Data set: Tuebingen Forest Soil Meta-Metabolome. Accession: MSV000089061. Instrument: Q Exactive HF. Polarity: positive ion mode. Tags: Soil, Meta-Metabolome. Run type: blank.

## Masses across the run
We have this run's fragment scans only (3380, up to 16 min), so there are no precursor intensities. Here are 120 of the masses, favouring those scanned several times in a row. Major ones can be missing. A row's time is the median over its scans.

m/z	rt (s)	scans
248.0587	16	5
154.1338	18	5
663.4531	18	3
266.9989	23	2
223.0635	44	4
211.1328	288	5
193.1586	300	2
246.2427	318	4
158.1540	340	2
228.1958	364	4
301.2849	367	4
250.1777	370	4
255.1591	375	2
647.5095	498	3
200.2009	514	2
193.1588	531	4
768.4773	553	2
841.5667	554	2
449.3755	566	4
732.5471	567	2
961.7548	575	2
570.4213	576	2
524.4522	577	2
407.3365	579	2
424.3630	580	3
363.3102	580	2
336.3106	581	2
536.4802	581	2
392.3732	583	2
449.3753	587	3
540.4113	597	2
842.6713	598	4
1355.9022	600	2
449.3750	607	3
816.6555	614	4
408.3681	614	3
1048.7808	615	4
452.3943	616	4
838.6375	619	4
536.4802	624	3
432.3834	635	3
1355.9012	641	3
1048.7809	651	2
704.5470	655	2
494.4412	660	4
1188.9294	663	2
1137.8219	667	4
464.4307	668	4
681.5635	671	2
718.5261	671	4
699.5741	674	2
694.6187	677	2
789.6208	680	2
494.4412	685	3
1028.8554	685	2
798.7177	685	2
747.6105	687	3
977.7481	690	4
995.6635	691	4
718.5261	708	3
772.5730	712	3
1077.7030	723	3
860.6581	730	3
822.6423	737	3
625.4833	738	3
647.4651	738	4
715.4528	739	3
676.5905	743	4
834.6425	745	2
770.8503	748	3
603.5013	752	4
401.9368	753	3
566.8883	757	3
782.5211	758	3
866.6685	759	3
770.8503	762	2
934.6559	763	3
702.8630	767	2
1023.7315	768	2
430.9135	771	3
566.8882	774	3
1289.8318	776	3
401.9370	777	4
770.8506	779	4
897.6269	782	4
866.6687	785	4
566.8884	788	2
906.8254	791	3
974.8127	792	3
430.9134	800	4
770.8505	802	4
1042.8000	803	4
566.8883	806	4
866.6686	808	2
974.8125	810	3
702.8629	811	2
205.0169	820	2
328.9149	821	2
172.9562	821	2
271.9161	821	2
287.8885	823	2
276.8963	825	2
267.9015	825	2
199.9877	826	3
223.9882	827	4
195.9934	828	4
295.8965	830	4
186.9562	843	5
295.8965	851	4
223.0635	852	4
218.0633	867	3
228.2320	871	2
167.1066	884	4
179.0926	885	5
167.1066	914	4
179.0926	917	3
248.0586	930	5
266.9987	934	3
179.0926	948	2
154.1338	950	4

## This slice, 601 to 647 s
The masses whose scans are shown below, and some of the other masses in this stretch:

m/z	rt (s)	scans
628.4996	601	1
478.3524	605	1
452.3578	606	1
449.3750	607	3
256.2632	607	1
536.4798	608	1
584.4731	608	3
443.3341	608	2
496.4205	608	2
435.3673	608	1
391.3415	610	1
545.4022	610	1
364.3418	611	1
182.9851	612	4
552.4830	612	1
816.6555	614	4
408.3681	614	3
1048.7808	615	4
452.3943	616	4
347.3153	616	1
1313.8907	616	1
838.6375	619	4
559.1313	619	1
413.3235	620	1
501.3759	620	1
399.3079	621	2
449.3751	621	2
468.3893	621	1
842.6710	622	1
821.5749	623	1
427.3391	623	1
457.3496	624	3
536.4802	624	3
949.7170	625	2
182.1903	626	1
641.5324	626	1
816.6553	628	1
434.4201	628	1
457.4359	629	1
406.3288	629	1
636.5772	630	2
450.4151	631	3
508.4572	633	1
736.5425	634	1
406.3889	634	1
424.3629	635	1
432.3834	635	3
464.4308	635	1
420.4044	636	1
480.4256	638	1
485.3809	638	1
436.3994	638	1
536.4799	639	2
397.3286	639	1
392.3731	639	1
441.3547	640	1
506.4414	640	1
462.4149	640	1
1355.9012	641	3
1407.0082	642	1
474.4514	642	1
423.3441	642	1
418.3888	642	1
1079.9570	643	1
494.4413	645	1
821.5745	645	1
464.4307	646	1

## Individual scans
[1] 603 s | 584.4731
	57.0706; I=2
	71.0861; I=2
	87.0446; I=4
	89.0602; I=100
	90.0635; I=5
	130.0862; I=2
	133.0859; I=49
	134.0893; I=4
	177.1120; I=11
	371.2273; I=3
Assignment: Tentatively CCCCCCCCCCCCCCOCCOCCOCCOCCOCCOCCOCCOCCO or a related isomer (C30H62O9, [M+NH4]+). Confidence 0.59.
Fragment ions:
  m/z 177.1120 C8H17O4+
  m/z 133.0859 C6H13O3+
  m/z 89.0602 C4H9O2+
  m/z 87.0446 C4H7O2+

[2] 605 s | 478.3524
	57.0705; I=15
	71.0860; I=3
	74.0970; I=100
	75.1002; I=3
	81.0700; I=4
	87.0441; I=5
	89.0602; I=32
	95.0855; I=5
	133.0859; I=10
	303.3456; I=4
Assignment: Tentative composition C28H48NO5+. Confidence 0.64.
Fragment ions:
  m/z 95.0855 C7H11+
  m/z 87.0441 C4H7O2+
  m/z 74.0970 C4H12N+
  m/z 57.0705 C4H9+

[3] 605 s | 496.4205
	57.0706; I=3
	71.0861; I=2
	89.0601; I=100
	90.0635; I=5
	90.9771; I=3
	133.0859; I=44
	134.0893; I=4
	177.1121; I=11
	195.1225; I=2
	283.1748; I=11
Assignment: Likely formula C26H54O7 ([M+NH4]+, ion C26H58NO7+). Confidence 0.90.

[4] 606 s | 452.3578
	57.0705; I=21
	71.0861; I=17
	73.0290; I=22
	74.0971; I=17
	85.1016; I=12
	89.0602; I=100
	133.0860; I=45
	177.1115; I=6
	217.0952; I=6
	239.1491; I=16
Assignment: Likely formula C23H46O7 ([M+NH4]+, ion C23H50NO7+). Confidence 0.84.
Candidates for C23H46O7 [M+NH4]+, with the chance of each:
  9% CCCCCCCCCCCCOCCOCCOCCOCCOCCOC=O (in silico)
  7% C=CCCCCCCCCCOCCOCCOCCOCCOCCOCCO
  84% not listed
Fragment ions:
  m/z 239.1491 C10H23O6+
  m/z 133.0860 C6H13O3+
  m/z 89.0602 C4H9O2+
  m/z 85.1016 C6H13+
  m/z 73.0290 C3H5O2+
  m/z 71.0861 C5H11+
  m/z 57.0705 C4H9+

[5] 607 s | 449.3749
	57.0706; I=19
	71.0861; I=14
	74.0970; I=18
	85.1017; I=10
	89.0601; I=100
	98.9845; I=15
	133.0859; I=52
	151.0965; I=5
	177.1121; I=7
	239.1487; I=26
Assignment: Low-mass fragments fit 133.0859 C6H13O3+, 89.0601 C4H9O2+, 85.1017 C6H13+, 74.0970 C4H12N+, 71.0861 C5H11+. Commonly read as 133.0859 (polyethylene glycol unit), 89.0601 (polyethylene glycol unit), though other structures fit.

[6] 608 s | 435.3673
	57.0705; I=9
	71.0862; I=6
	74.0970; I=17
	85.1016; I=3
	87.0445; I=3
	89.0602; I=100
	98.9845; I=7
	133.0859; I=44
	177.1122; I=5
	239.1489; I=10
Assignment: Tentatively CCCCCCCCCCCCCCOCCOCCOCCOCCOCCO or a related isomer (C24H50O6, [M+H]+). Confidence 0.52. Class: Organooxygen compounds.
Fragment ions:
  m/z 239.1489 C10H23O6+
  m/z 71.0862 C5H11+
  m/z 57.0705 C4H9+

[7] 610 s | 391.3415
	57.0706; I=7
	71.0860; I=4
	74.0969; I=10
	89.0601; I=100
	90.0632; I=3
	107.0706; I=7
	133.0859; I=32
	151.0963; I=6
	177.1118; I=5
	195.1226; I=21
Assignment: Likely 2-[2-[2-(2-tetradecoxyethoxy)ethoxy]ethoxy]ethanol, CCCCCCCCCCCCCCOCCOCCOCCOCCO or a close isomer (C22H46O5, [M+H]+). Confidence 0.71. Class: Organooxygen compounds.
Fragment ions:
  m/z 195.1226 C8H19O5+
  m/z 151.0963 C6H15O4+
  m/z 107.0706 C4H11O3+
  m/z 71.0860 C5H11+
  m/z 57.0706 C4H9+

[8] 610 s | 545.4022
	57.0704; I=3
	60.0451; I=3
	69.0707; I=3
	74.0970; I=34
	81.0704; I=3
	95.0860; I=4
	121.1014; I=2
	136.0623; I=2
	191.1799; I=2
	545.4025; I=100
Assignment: Composition C28H58NaO8+; not identified further. Another ion of the same compound would help confirm this.

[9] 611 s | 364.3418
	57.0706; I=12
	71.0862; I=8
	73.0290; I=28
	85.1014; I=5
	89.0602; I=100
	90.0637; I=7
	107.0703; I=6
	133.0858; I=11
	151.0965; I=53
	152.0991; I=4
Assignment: Likely 2-[2-(2-tetradecoxyethoxy)ethoxy]ethanol, CCCCCCCCCCCCCCOCCOCCOCCO or a close isomer (C20H42O4, [M+NH4]+). Confidence 0.70. Class: Organooxygen compounds.
Fragment ions:
  m/z 151.0965 C6H15O4+
  m/z 107.0703 C4H11O3+
  m/z 85.1014 C6H13+
  m/z 73.0290 C3H5O2+
  m/z 71.0862 C5H11+
  m/z 57.0706 C4H9+

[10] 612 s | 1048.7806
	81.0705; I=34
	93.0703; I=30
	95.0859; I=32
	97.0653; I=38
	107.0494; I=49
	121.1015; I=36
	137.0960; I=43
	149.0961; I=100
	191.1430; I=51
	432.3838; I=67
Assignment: Low-mass fragments fit 149.0961 C10H13O+, 121.1015 C9H13+, 107.0494 C7H7O+, 97.0653 C6H9O+, 95.0859 C7H11+, 93.0703 C7H9+, 81.0705 C6H9+.

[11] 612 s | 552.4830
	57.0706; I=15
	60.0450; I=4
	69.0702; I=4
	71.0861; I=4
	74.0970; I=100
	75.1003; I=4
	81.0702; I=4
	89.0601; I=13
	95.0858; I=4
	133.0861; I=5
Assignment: Composition C30H66NO7+; not identified further. Confidence 0.93. Class: Organooxygen compounds. A better scan would help confirm this.
Fragment ions:
  m/z 81.0702 C6H9+
  m/z 57.0706 C4H9+

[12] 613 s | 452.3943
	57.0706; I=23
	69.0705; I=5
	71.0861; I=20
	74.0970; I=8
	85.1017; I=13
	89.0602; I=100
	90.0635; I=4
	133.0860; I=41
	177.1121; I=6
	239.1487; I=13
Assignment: Tentatively CCCCCCCCCCCCCCOCCOCCOCCOCCOCCO or a related isomer (C24H50O6, [M+NH4]+). Confidence 0.55.
Fragment ions:
  m/z 85.1017 C6H13+
  m/z 71.0861 C5H11+
  m/z 69.0705 C5H9+
  m/z 57.0706 C4H9+

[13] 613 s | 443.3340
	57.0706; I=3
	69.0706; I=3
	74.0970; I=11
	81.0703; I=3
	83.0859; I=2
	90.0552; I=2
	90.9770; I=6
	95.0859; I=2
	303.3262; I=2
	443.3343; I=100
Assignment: Tentative composition C23H48NaO6+. A better scan would help confirm this.

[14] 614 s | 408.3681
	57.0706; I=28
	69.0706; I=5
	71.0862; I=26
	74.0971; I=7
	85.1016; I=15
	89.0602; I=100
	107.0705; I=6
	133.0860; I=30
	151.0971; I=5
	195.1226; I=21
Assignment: Elutes with scan 7, and the two masses fit one molecule, C22H46O5, as [M+H]+ there and [M+NH4]+ here. Tentatively 2-[2-[2-(2-tetradecoxyethoxy)ethoxy]ethoxy]ethanol, CCCCCCCCCCCCCCOCCOCCOCCOCCO or a related isomer (C22H46O5, [M+NH4]+). Confidence 0.56.
Fragment ions:
  m/z 195.1226 C8H19O5+
  m/z 151.0971 C6H15O4+
  m/z 107.0705 C4H11O3+
  m/z 85.1016 C6H13+
  m/z 71.0862 C5H11+
  m/z 69.0706 C5H9+
  m/z 57.0706 C4H9+

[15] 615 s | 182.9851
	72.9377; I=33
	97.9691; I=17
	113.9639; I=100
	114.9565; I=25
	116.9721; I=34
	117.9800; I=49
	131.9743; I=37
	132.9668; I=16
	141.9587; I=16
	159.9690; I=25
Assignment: Likely inorganic or metal-containing ion. Confidence 0.80.

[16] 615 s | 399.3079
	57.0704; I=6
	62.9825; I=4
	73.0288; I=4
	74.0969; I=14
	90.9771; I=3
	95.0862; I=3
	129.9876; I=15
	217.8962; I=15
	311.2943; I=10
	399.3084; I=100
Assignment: Composition C21H44NaO5+; not identified further. Another ion of the same compound would help confirm this.

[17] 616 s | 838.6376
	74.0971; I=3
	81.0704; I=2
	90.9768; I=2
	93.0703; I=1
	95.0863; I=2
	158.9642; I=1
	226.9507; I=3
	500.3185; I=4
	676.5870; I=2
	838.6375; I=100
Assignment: Tentative composition C46H89NNaO10+. Another ion of the same compound would help confirm this. Confidence 0.69.
Fragment ions:
  m/z 838.6375 C46H89NNaO10+ precursor
  m/z 676.5870 C40H79NNaO5+
  m/z 95.0863 C7H11+
  m/z 93.0703 C7H9+
  m/z 81.0704 C6H9+
  m/z 74.0971 C4H12N+

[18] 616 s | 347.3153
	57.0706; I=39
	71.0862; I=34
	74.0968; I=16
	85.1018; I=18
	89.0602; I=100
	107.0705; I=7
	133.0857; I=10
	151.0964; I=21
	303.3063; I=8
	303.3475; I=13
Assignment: Tentatively 2-[2-(2-tetradecoxyethoxy)ethoxy]ethanol, CCCCCCCCCCCCCCOCCOCCOCCO or a related isomer (C20H42O4, [M+H]+). Confidence 0.69.
Fragment ions:
  m/z 151.0964 C6H15O4+
  m/z 107.0705 C4H11O3+
  m/z 85.1018 C6H13+
  m/z 71.0862 C5H11+
  m/z 57.0706 C4H9+

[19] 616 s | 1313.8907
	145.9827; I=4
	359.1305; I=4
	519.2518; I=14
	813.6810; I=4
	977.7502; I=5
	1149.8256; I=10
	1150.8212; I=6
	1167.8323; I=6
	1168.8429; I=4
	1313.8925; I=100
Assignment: Unassigned.

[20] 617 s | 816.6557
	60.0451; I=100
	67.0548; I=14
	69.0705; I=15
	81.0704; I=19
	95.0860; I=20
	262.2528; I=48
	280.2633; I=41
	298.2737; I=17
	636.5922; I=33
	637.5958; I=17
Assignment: Tentative composition C46H90NO10+. Confidence 0.71.
Fragment ions:
  m/z 637.5958 C44H77O2+
  m/z 262.2528 C18H32N+
  m/z 95.0860 C7H11+
  m/z 81.0704 C6H9+
  m/z 69.0705 C5H9+
  m/z 67.0548 C5H7+
  m/z 60.0451 C2H6NO+

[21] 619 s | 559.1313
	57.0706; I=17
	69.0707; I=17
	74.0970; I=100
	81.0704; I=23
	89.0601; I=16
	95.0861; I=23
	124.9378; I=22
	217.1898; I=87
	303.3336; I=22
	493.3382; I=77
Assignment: Low-mass fragments fit 95.0861 C7H11+, 89.0601 C4H9O2+, 81.0704 C6H9+, 74.0970 C4H12N+. Commonly read as 89.0601 (polyethylene glycol unit), though other structures fit.

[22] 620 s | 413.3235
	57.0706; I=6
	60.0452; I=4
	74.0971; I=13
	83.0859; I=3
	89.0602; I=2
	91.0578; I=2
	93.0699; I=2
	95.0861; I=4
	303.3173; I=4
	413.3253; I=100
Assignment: Composition C22H46NaO5+; not identified further. Another ion of the same compound would help confirm this.

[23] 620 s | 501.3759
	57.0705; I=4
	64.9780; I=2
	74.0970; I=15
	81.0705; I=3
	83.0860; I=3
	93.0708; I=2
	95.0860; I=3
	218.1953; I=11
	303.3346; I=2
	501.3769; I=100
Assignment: Composition C26H54NaO7+; not identified further. Another ion of the same compound would help confirm this.

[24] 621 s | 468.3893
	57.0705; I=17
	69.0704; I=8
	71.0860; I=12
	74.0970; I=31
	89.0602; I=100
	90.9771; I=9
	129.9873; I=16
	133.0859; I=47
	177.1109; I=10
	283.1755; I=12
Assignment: Tentative composition C24H54NO7+. Confidence 0.77.
Fragment ions:
  m/z 283.1755 C12H27O7+
  m/z 71.0860 C5H11+
  m/z 69.0704 C5H9+
  m/z 57.0705 C4H9+

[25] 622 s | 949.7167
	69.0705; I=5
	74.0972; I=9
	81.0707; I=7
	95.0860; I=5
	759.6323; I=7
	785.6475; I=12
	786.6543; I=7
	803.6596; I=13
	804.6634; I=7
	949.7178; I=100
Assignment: Low-mass fragments fit 95.0860 C7H11+, 69.0705 C5H9+.

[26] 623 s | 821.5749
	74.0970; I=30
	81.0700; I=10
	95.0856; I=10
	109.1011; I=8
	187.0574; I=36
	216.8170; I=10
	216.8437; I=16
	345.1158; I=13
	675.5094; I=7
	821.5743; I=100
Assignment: Low-mass fragments fit 109.1011 C8H13+, 95.0856 C7H11+, 81.0700 C6H9+, 74.0970 C4H12N+.

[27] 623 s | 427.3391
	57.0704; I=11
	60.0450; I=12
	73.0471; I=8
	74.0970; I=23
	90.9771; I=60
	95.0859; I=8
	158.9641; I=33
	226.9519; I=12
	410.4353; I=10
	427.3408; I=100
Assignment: Low-mass fragments fit 95.0859 C7H11+, 74.0970 C4H12N+, 60.0450 C2H6NO+, 57.0704 C4H9+.

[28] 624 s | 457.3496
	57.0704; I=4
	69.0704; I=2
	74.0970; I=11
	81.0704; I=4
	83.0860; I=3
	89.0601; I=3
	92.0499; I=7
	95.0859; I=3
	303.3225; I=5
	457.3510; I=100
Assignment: Composition C24H50NaO6+; not identified further. Another ion of the same compound would help confirm this.

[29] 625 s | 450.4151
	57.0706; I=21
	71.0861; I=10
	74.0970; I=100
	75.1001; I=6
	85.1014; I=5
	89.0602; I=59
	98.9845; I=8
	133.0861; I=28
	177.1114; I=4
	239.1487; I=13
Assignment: Tentative composition C25H56NO5+. Confidence 0.66.
Fragment ions:
  m/z 85.1014 C6H13+
  m/z 71.0861 C5H11+
  m/z 57.0706 C4H9+

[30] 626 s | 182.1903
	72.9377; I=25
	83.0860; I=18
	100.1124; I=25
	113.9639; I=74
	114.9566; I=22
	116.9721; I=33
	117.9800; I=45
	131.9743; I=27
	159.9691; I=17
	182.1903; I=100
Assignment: Likely formula C12H23N ([M+H]+, ion C12H24N+). Some main peaks are unassigned, so the spectrum may be mixed.

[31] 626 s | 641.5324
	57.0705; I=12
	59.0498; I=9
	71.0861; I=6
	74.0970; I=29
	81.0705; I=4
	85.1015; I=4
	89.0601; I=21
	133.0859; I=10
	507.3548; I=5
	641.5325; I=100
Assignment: Tentative composition C36H74NaO7+. Another ion of the same compound would help confirm this. Confidence 0.73.
Fragment ions:
  m/z 641.5325 C36H74NaO7+ precursor
  m/z 85.1015 C6H13+
  m/z 81.0705 C6H9+
  m/z 71.0861 C5H11+
  m/z 59.0498 C3H7O+
  m/z 57.0705 C4H9+

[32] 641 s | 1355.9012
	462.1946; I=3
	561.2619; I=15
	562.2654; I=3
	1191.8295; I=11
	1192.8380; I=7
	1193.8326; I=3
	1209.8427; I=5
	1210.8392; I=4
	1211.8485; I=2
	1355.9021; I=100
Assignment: No confident match or formula.

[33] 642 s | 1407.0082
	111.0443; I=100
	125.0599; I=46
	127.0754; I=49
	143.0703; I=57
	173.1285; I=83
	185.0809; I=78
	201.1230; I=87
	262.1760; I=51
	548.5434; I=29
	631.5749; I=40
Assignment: Low-mass fragments fit 173.1285 C8H17N2O2+, 127.0754 C7H11O2+, 125.0599 C7H9O2+, 111.0443 C6H7O2+.

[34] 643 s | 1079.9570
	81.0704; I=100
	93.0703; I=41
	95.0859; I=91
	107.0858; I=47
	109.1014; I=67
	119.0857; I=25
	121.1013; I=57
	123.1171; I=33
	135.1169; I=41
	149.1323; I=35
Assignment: Low-mass fragments fit 135.1169 C10H15+, 123.1171 C9H15+, 121.1013 C9H13+, 119.0857 C9H11+, 109.1014 C8H13+, 107.0858 C8H11+, 95.0859 C7H11+, 93.0703 C7H9+, 81.0704 C6H9+.

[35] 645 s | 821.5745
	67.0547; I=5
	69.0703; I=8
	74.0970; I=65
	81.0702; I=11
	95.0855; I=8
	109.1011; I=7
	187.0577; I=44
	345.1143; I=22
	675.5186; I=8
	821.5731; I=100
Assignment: Losses from the precursor: C6H10O4 to 675.5186. Low-mass fragments fit 109.1011 C8H13+, 95.0855 C7H11+, 81.0702 C6H9+, 74.0970 C4H12N+, 69.0703 C5H9+, 67.0547 C5H7+.

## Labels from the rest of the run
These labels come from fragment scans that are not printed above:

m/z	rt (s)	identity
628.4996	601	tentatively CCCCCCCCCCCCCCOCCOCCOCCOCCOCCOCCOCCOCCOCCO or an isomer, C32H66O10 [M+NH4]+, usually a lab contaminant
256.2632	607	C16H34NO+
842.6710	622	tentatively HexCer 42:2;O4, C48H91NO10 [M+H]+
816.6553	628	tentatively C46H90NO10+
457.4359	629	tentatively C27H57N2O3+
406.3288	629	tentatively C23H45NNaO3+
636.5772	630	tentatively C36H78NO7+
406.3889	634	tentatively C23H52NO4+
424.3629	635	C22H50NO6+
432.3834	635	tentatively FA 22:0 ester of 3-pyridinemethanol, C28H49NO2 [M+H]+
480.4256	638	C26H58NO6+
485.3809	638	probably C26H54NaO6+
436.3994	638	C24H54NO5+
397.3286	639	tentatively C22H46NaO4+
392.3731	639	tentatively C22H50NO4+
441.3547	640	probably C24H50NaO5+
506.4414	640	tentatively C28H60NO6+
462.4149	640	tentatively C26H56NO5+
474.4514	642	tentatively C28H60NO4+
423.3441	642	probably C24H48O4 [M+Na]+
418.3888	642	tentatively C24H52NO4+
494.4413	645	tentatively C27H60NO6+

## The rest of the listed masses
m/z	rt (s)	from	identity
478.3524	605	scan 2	tentatively C28H48NO5+
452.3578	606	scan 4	probably C23H46O7 [M+NH4]+
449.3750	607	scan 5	unlabelled
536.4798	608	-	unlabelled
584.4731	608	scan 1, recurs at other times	tentatively CCCCCCCCCCCCCCOCCOCCOCCOCCOCCOCCOCCOCCO or an isomer, C30H62O9 [M+NH4]+, usually a lab contaminant (perhaps background, or a peak's tail)
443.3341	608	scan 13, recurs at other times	tentatively C23H48NaO6+ (perhaps background, or a peak's tail)
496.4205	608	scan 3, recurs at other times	probably C26H54O7 [M+NH4]+ (perhaps background, or a peak's tail)
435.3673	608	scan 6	tentatively CCCCCCCCCCCCCCOCCOCCOCCOCCOCCO or an isomer, C24H50O6 [M+H]+, usually a lab contaminant
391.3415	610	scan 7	likely 2-[2-[2-(2-tetradecoxyethoxy)ethoxy]ethoxy]ethanol or an isomer, C22H46O5 [M+H]+, usually a lab contaminant
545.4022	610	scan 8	probably C28H58NaO8+
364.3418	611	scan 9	likely 2-[2-(2-tetradecoxyethoxy)ethoxy]ethanol or an isomer, C20H42O4 [M+NH4]+, usually a lab contaminant
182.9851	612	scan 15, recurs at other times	probably an inorganic or metal-containing ion (perhaps background, or a peak's tail)
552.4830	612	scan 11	probably C30H66NO7+
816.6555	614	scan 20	tentatively C46H90NO10+
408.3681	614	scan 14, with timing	probably [M+NH4]+ of the molecule that gives 391.3415 (C22H46O5), usually a lab contaminant
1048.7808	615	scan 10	unlabelled
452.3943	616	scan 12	tentatively CCCCCCCCCCCCCCOCCOCCOCCOCCOCCO or an isomer, C24H50O6 [M+NH4]+, usually a lab contaminant
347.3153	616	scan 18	tentatively 2-[2-(2-tetradecoxyethoxy)ethoxy]ethanol or an isomer, C20H42O4 [M+H]+, usually a lab contaminant
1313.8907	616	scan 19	unlabelled
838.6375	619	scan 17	tentatively C46H89NNaO10+
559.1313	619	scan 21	unlabelled
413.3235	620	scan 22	probably C22H46NaO5+
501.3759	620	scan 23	probably C26H54NaO7+
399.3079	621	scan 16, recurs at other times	probably C21H44NaO5+ (perhaps background, or a peak's tail)
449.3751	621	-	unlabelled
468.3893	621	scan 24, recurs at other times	tentatively C24H54NO7+ (perhaps background, or a peak's tail)
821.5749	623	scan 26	unlabelled
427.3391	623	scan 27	unlabelled
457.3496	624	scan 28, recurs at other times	probably C24H50NaO6+ (perhaps background, or a peak's tail)
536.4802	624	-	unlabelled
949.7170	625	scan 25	unlabelled
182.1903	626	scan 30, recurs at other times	probably C12H23N [M+H]+ (the spectrum may be mixed) (perhaps background, or a peak's tail)
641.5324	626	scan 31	tentatively C36H74NaO7+
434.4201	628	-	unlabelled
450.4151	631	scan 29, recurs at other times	tentatively C25H56NO5+ (perhaps background, or a peak's tail)
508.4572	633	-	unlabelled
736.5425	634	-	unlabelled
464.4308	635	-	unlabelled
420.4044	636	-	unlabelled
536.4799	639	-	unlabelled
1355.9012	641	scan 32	unlabelled
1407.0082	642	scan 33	unlabelled
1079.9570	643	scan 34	unlabelled
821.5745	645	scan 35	unlabelled
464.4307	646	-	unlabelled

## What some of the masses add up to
- At 610 s, 2 masses probably come from one molecule, likely 2-[2-[2-(2-tetradecoxyethoxy)ethoxy]ethoxy]ethanol or an isomer (C22H46O5), usually a lab contaminant: 391.3415 [M+H]+ and 408.3681 [M+NH4]+.